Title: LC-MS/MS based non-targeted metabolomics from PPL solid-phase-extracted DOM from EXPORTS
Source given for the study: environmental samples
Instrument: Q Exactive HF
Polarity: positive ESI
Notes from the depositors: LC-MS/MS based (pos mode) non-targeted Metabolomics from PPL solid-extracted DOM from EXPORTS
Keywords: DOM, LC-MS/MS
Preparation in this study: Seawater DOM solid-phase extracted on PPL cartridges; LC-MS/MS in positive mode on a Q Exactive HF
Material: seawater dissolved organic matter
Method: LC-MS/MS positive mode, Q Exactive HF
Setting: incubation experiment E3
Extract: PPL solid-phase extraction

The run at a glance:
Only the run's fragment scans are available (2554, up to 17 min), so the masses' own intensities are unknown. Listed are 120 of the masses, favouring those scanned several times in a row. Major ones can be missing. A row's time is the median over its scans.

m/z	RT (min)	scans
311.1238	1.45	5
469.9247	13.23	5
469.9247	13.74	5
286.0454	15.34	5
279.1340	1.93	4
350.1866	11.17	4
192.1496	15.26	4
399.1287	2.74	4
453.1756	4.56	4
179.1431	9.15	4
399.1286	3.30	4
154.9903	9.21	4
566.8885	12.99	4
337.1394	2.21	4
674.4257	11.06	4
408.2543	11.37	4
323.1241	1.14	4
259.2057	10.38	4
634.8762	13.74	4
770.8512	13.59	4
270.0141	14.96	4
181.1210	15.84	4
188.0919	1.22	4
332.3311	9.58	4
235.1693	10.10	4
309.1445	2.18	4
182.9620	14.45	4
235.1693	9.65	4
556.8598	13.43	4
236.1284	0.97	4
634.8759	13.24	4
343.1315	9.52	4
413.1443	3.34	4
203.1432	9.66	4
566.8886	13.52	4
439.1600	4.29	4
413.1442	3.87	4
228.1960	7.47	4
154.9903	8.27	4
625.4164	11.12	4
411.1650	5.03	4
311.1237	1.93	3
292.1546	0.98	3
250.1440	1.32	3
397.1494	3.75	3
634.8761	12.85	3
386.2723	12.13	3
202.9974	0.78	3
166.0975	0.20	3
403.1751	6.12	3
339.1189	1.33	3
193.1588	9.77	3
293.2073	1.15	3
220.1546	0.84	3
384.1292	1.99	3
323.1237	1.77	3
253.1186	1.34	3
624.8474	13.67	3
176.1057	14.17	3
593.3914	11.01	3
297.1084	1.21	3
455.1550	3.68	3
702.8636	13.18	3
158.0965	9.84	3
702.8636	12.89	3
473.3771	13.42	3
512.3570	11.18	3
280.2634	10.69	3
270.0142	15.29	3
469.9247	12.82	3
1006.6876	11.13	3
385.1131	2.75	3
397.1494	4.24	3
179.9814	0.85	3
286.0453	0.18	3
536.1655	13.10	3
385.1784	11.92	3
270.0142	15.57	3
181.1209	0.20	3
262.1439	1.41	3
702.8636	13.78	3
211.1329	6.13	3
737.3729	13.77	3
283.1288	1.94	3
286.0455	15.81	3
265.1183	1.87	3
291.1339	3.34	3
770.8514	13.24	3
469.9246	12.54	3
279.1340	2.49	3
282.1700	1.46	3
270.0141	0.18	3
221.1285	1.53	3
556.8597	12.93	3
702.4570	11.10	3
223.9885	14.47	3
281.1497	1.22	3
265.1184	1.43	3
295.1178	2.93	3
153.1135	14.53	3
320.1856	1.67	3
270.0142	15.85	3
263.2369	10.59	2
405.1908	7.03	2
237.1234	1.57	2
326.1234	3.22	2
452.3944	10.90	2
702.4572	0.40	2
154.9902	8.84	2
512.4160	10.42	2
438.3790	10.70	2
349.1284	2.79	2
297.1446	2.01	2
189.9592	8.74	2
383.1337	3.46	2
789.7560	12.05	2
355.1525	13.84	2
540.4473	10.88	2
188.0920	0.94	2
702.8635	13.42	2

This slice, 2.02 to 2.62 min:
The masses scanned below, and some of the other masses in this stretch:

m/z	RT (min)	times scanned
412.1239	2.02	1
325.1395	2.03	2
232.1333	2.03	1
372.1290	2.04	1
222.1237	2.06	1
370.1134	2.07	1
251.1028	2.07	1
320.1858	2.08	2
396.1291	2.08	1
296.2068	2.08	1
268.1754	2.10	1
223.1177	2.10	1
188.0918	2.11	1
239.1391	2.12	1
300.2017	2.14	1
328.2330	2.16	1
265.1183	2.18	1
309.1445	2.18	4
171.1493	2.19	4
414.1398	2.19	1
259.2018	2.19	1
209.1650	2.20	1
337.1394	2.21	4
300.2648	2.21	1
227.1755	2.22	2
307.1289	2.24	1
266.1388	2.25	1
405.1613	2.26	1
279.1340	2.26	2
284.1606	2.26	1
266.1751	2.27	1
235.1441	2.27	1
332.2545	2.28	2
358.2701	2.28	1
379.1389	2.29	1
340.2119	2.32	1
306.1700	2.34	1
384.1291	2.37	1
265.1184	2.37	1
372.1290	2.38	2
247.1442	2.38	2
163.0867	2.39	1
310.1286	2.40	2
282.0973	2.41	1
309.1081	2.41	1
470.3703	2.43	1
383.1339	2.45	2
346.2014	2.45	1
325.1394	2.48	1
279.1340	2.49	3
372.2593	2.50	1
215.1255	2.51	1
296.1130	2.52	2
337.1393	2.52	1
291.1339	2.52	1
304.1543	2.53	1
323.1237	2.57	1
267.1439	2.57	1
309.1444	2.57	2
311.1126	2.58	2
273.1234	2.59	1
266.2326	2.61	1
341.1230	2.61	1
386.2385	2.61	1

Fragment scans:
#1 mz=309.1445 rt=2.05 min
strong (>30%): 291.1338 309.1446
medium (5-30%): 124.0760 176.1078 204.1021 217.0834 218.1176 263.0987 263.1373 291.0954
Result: Ion C15H21N2O5+, likely [M+H]+ of C15H20N2O5; structure open. Estimated probability 0.72.
Assigned peaks: 124.0760 C7H10NO+ | 176.1078 C11H14NO+ | 204.1021 C12H14NO2+ | 217.0834 C8H13N2O5+ | 218.1176 C13H16NO2+ | 309.1446 precursor

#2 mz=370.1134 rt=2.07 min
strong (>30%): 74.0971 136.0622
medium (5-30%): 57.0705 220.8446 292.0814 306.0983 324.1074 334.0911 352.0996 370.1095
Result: Tentative composition C16H20NO9+. A better scan would help confirm this. Estimated probability 0.86.
Assigned peaks: 57.0705 C4H9+ | 74.0971 C4H12N+ | 306.0983 C15H16NO6+

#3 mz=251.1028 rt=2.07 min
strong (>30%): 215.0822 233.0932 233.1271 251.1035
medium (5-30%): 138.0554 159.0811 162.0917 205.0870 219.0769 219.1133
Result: Ion C12H15N2O4+, likely [M+H]+ of C12H14N2O4; structure open. Estimated probability 0.86.
Assigned peaks: 138.0554 C7H8NO2+ | 159.0811 C11H11O+ | 162.0917 C10H12NO+ | 215.0822 C12H11N2O2+ | 219.0769 C11H11N2O3+ | 233.0932 C12H13N2O3+ | 251.1035 precursor

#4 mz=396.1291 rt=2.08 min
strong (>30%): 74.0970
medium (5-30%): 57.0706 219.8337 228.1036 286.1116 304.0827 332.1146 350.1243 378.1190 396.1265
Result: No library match. No formula scored well. Neutral losses: H2O to 378.1190, CH2O2 to 350.1243, CH2O2 + H2O to 332.1146. By mass alone: 74.0970 C4H12N+.

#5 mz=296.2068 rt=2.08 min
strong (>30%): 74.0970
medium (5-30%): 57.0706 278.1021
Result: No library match. Ranked ion formulas (unconfirmed): C13H30NO6+, score 0.26. By mass alone: 74.0970 C4H12N+.

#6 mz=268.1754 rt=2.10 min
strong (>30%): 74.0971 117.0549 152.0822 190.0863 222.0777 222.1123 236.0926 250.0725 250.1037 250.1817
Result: Tentative composition C11H26NO6+. This spectrum alone may not be enough to confirm it.

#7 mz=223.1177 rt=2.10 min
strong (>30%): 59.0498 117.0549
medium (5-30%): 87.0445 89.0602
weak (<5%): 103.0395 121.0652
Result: Ion C9H19O6+, likely [M+H]+ of C9H18O6; structure open. Estimated probability 0.94.
Assigned peaks: 59.0498 C3H7O+ | 87.0445 C4H7O2+ | 89.0602 C4H9O2+ | 103.0395 C4H7O3+ | 117.0549 C5H9O3+ | 121.0652 C8H9O+
Ranked candidates for C9H18O6 [M+H]+: methyl 2-[2-[2-(2-hydroxyethoxy)ethoxy]ethoxy]acetate, COC(=O)COCCOCCOCCO: 22% | 2-[2-(2-hydroxyethoxy)ethoxy]ethyl 2-methoxyacetate, COCC(=O)OCCOCCOCCO: 12% | something else: 66%

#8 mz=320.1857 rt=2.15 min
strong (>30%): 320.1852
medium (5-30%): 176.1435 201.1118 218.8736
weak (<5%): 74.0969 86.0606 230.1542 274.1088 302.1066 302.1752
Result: Ion C18H26NO4+, likely [M+H]+ of C18H25NO4; structure open. Estimated probability 0.80.
Assigned peaks: 74.0969 C4H12N+ | 86.0606 C4H8NO+ | 176.1435 C12H18N+ | 230.1542 C15H20NO+ | 302.1752 C18H24NO3+ | 320.1852 precursor

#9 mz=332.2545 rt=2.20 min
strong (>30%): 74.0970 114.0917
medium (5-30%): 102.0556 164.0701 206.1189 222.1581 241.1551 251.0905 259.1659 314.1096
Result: Tentative composition C16H34N3O4+. Estimated probability 0.57.
Assigned peaks: 74.0970 C4H12N+ | 102.0556 C4H8NO2+ | 114.0917 C6H12NO+ | 259.1659 C12H23N2O4+

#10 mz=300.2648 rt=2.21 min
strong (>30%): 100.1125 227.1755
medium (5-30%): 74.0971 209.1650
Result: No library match. Ranked ion formulas (unconfirmed): C16H34N3O2+, score 0.80. If right, neutral C16H33N3O2, [M+H]+. Under C16H34N3O2+: fragments: 227.1755 C12H23N2O2+, 100.1125 C6H14N+, 74.0971 C4H12N+.

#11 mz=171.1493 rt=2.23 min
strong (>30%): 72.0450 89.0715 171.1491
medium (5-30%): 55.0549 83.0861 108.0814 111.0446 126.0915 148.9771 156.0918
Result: Ion C9H19N2O+, likely [M+H]+ of C9H18N2O; structure open. Estimated probability 0.90.
Assigned peaks: 55.0549 C4H7+ | 72.0450 C3H6NO+ | 83.0861 C6H11+ | 89.0715 C3H9N2O+ | 108.0814 C7H10N+ | 126.0915 C7H12NO+ | 171.1491 precursor
Ranked candidates for C9H18N2O [M+H]+: 3-Cyclohexyl-1,1-dimethylurea, CN(C)C(=O)NC1CCCCC1: 29% | something else: 71%

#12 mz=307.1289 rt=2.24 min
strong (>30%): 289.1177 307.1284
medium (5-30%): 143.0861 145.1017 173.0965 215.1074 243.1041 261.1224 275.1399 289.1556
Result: Tentative composition C15H19N2O5+. A better scan would help confirm this. Estimated probability 0.80.
Assigned peaks: 143.0861 C11H11+ | 145.1017 C11H13+ | 173.0965 C12H13O+ | 215.1074 C14H15O2+ | 307.1284 precursor
Ranked candidates for C15H18N2O5 [M+H]+: COc1ccc(CCN2C(=O)NC(CCC(=O)O)C2=O)cc1: 11% | something else: 89%

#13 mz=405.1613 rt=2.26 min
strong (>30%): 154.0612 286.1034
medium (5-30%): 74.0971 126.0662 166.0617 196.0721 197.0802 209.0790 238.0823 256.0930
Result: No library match. Ranked ion formulas (unconfirmed): C15H25N4O9+, score 0.16. By mass alone: 154.0612 C6H8N3O2+, 126.0662 C5H8N3O+, 74.0971 C4H12N+.

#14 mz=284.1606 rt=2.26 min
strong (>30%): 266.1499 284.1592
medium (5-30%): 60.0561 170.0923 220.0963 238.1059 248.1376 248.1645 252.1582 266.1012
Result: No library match. No formula scored well. Neutral losses: H2O to 266.1499.

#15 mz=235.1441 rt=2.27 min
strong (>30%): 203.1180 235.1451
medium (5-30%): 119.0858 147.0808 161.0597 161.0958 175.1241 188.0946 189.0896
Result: Composition C13H19N2O2+; not identified further. Estimated probability 0.96.
Assigned peaks: 119.0858 C9H11+ | 147.0808 C10H11O+ | 161.0597 C10H9O2+ | 161.0958 C11H13O+ | 175.1241 C11H15N2+ | 203.1180 C12H15N2O+ | 235.1451 precursor

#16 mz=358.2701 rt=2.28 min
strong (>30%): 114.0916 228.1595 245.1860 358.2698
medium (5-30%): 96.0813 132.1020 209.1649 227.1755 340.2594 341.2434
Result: [M+H]+ of C18H35N3O4, probably 6-[6-(6-aminohexanoylamino)hexanoylamino]hexanoic acid, NCCCCCC(=O)NCCCCCC(=O)NCCCCCC(=O)O. Estimated probability 0.71.
Assigned peaks: 96.0813 C6H10N+ | 114.0916 C6H12NO+ | 132.1020 C6H14NO2+ | 209.1649 C12H21N2O+ | 227.1755 C12H23N2O2+ | 228.1595 C12H22NO3+ | 245.1860 C12H25N2O3+ | 358.2698 precursor
Ranked candidates for C18H35N3O4 [M+H]+: 6-[6-(6-aminohexanoylamino)hexanoylamino]hexanoic acid, NCCCCCC(=O)NCCCCCC(=O)NCCCCCC(=O)O: 71% | something else: 29%

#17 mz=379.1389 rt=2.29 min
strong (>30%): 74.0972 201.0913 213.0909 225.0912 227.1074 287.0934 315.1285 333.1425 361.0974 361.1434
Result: Ion C19H23O8+, likely [M+H]+ of C19H22O8; structure open. Estimated probability 0.88.
Assigned peaks: 201.0913 C13H13O2+ | 213.0909 C14H13O2+ | 225.0912 C15H13O2+ | 227.1074 C15H15O2+

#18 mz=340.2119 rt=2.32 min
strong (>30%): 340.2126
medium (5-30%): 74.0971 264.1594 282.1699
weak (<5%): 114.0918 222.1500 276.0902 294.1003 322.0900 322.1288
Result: Tentative composition C18H30NO5+. Estimated probability 0.76.
Assigned peaks: 74.0971 C4H12N+ | 114.0918 C6H12NO+ | 222.1500 C13H20NO2+ | 264.1594 C15H22NO3+ | 282.1699 C15H24NO4+ | 340.2126 precursor

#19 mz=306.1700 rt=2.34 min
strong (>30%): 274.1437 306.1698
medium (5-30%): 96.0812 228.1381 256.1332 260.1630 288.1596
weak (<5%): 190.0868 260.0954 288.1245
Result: Ion C17H24NO4+, likely [M+H]+ of C17H23NO4; structure open. Estimated probability 0.85.
Assigned peaks: 96.0812 C6H10N+ | 190.0868 C11H12NO2+ | 228.1381 C15H18NO+ | 256.1332 C16H18NO2+ | 274.1437 C16H20NO3+ | 288.1596 C17H22NO3+ | 306.1698 precursor

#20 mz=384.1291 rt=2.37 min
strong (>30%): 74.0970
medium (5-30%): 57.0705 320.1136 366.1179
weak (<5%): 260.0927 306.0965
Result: Ion C17H22NO9+, likely [M+H]+ of C17H21NO9; structure open. A better scan would help confirm this. Estimated probability 0.77.
Assigned peaks: 57.0705 C4H9+ | 74.0970 C4H12N+ | 260.0927 C14H14NO4+ | 320.1136 C16H18NO6+

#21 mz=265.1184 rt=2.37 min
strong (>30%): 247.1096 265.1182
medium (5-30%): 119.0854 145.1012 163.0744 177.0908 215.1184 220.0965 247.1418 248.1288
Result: Ion C13H17N2O4+, likely [M+H]+ of C13H16N2O4; structure open.

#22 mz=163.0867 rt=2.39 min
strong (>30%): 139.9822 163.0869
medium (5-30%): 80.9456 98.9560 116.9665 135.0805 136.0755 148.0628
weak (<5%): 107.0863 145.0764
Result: Tentative composition C9H11N2O+. Much of the strong signal is not assigned to this ion.

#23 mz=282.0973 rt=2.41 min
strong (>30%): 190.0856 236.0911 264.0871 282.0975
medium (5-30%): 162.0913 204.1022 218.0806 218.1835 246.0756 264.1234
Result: Ion C13H16NO6+, likely [M+H]+ of C13H15NO6; structure open.

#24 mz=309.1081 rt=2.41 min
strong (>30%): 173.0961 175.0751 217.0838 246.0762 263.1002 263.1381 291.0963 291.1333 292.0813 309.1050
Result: Ion C14H17N2O6+, likely [M+H]+ of C14H16N2O6; structure open. A better scan would help confirm this. Estimated probability 0.72.
Assigned peaks: 173.0961 C12H13O+ | 175.0751 C11H11O2+ | 246.0762 C13H12NO4+

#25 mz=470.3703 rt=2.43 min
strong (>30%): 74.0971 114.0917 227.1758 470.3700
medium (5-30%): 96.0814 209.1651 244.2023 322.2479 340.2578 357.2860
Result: Tentative composition C24H48N5O4+. Estimated probability 0.84.
Assigned peaks: 74.0971 C4H12N+ | 96.0814 C6H10N+ | 114.0917 C6H12NO+ | 209.1651 C12H21N2O+ | 227.1758 C12H23N2O2+ | 244.2023 C12H26N3O2+ | 470.3700 precursor

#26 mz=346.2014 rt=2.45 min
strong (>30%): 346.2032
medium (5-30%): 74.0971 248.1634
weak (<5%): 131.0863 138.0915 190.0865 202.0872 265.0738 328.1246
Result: Tentative composition C20H28NO4+. Estimated probability 0.72.
Assigned peaks: 74.0971 C4H12N+ | 131.0863 C10H11+ | 138.0915 C8H12NO+ | 190.0865 C11H12NO2+ | 202.0872 C12H12NO2+ | 346.2032 precursor

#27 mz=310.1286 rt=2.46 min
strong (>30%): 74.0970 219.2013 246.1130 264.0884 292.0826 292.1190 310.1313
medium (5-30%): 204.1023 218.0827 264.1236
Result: Ion C15H20NO6+, likely [M+H]+ of C15H19NO6; structure open. Estimated probability 0.83.
Assigned peaks: 74.0970 C4H12N+ | 204.1023 C12H14NO2+ | 218.0827 C12H12NO3+ | 246.1130 C14H16NO3+ | 264.0884 C13H14NO5+ | 264.1236 C14H18NO4+ | 292.1190 C15H18NO5+ | 310.1313 precursor

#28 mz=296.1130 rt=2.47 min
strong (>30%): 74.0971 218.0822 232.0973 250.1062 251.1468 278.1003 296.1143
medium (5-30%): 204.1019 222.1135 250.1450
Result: Ion C14H18NO6+, likely [M+H]+ of C14H17NO6; structure open. Estimated probability 0.75.
Assigned peaks: 74.0971 C4H12N+ | 204.1019 C12H14NO2+ | 218.0822 C12H12NO3+ | 222.1135 C12H16NO3+ | 232.0973 C13H14NO3+ | 296.1143 precursor
Ranked candidates for C14H17NO6 [M+H]+: O=C(O)CCC(C(=O)O)N1C(=O)C2C3CCC(C3)C2C1=O: 10% | something else: 90%

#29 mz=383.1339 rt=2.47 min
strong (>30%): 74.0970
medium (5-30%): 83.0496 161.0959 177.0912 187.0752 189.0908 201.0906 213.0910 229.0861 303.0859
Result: Ion C18H23O9+, likely [M+H]+ of C18H22O9; structure open.

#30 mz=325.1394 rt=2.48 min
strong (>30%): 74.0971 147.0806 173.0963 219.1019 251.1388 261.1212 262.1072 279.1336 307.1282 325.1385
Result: Tentative composition C15H21N2O6+. Estimated probability 0.84.
Assigned peaks: 74.0971 C4H12N+ | 147.0806 C10H11O+ | 173.0963 C12H13O+ | 219.1019 C13H15O3+ | 262.1072 C14H16NO4+ | 325.1385 precursor

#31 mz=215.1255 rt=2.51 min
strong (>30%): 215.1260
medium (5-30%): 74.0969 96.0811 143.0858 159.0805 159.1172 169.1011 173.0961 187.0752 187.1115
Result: Composition C9H20NaO4+; not identified further. Another ion of the same compound would help confirm this.

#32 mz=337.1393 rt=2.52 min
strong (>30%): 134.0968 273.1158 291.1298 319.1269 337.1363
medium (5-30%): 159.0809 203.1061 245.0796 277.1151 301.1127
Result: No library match. No formula scored well. By mass alone: 134.0968 C9H12N+.

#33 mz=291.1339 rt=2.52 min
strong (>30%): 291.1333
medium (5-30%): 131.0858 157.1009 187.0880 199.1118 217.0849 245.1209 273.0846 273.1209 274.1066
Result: Tentative composition C15H19N2O4+. Estimated probability 0.65.
Assigned peaks: 131.0858 C10H11+ | 157.1009 C12H13+ | 187.0880 C11H11N2O+ | 199.1118 C14H15O+ | 291.1333 precursor

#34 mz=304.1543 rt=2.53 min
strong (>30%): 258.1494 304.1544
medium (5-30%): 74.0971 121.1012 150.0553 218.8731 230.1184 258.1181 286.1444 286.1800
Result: Ion C17H22NO4+, likely [M+H]+ of C17H21NO4; structure open. Estimated probability 0.93.
Assigned peaks: 74.0971 C4H12N+ | 121.1012 C9H13+ | 150.0553 C8H8NO2+ | 230.1184 C14H16NO2+ | 258.1494 C16H20NO2+ | 286.1444 C17H20NO3+ | 304.1544 precursor

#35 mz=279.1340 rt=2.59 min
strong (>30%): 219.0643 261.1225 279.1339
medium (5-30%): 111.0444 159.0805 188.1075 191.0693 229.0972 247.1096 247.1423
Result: Tentative composition C14H19N2O4+. A better scan would help confirm this. Estimated probability 0.81.
Assigned peaks: 111.0444 C6H7O2+ | 159.0805 C11H11O+ | 188.1075 C12H14NO+ | 229.0972 C13H13N2O2+ | 279.1339 precursor
Ranked candidates for C14H18N2O4 [M+H]+: Moskene, Cc1c([N+](=O)[O-])cc2c(c1[N+](=O)[O-])C(C)(C)CC2(C)C: 27% | something else: 73%

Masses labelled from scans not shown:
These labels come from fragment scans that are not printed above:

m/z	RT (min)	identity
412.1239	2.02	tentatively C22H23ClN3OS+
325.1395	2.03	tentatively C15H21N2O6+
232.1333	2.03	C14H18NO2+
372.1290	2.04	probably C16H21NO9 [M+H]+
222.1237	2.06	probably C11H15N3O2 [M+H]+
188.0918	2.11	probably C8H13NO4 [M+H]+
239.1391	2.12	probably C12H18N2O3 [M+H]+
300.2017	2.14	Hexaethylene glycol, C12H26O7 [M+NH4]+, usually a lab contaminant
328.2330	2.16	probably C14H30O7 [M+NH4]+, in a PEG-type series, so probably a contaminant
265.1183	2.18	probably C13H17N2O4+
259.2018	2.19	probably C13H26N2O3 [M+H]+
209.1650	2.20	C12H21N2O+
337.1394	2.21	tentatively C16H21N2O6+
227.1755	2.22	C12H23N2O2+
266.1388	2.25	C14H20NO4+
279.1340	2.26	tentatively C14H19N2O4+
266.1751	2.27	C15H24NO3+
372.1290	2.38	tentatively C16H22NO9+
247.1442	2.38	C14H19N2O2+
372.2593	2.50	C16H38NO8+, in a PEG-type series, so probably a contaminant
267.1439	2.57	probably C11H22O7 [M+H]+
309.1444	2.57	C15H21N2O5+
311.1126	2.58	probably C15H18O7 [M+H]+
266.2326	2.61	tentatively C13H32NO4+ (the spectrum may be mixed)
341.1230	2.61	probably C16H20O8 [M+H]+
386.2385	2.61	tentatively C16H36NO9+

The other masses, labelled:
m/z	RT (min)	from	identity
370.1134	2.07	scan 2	tentatively C16H20NO9+
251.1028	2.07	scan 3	probably C12H14N2O4 [M+H]+
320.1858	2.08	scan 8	probably C18H25NO4 [M+H]+
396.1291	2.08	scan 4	unlabelled
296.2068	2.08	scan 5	unlabelled
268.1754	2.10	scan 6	tentatively C11H26NO6+
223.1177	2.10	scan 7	probably C9H18O6 [M+H]+
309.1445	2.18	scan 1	probably C15H20N2O5 [M+H]+
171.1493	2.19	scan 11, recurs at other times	probably C9H18N2O [M+H]+ (perhaps background, or a peak's tail)
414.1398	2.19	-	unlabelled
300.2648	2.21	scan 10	unlabelled
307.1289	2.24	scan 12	tentatively C15H19N2O5+
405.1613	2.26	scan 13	unlabelled
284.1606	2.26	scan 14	unlabelled
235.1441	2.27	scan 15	C13H19N2O2+
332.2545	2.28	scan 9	tentatively C16H34N3O4+
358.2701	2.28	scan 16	likely 6-[6-(6-aminohexanoylamino)hexanoylamino]hexanoic acid, C18H35N3O4 [M+H]+, usually a lab contaminant
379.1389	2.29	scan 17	probably C19H22O8 [M+H]+
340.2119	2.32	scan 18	tentatively C18H30NO5+
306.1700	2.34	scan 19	probably C17H23NO4 [M+H]+
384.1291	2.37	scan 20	probably C17H21NO9 [M+H]+
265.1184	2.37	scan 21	probably C13H16N2O4 [M+H]+
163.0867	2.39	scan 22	tentatively C9H11N2O+ (the spectrum may be mixed)
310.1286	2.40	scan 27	probably C15H19NO6 [M+H]+
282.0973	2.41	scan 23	probably C13H15NO6 [M+H]+
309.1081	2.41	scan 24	probably C14H16N2O6 [M+H]+
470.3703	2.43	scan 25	tentatively C24H48N5O4+
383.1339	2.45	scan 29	probably C18H22O9 [M+H]+
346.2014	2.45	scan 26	tentatively C20H28NO4+
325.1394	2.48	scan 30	tentatively C15H21N2O6+
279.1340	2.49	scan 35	tentatively C14H19N2O4+
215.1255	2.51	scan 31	probably C9H20NaO4+
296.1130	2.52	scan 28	probably C14H17NO6 [M+H]+
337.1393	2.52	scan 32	unlabelled
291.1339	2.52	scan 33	tentatively C15H19N2O4+
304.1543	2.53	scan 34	probably C17H21NO4 [M+H]+
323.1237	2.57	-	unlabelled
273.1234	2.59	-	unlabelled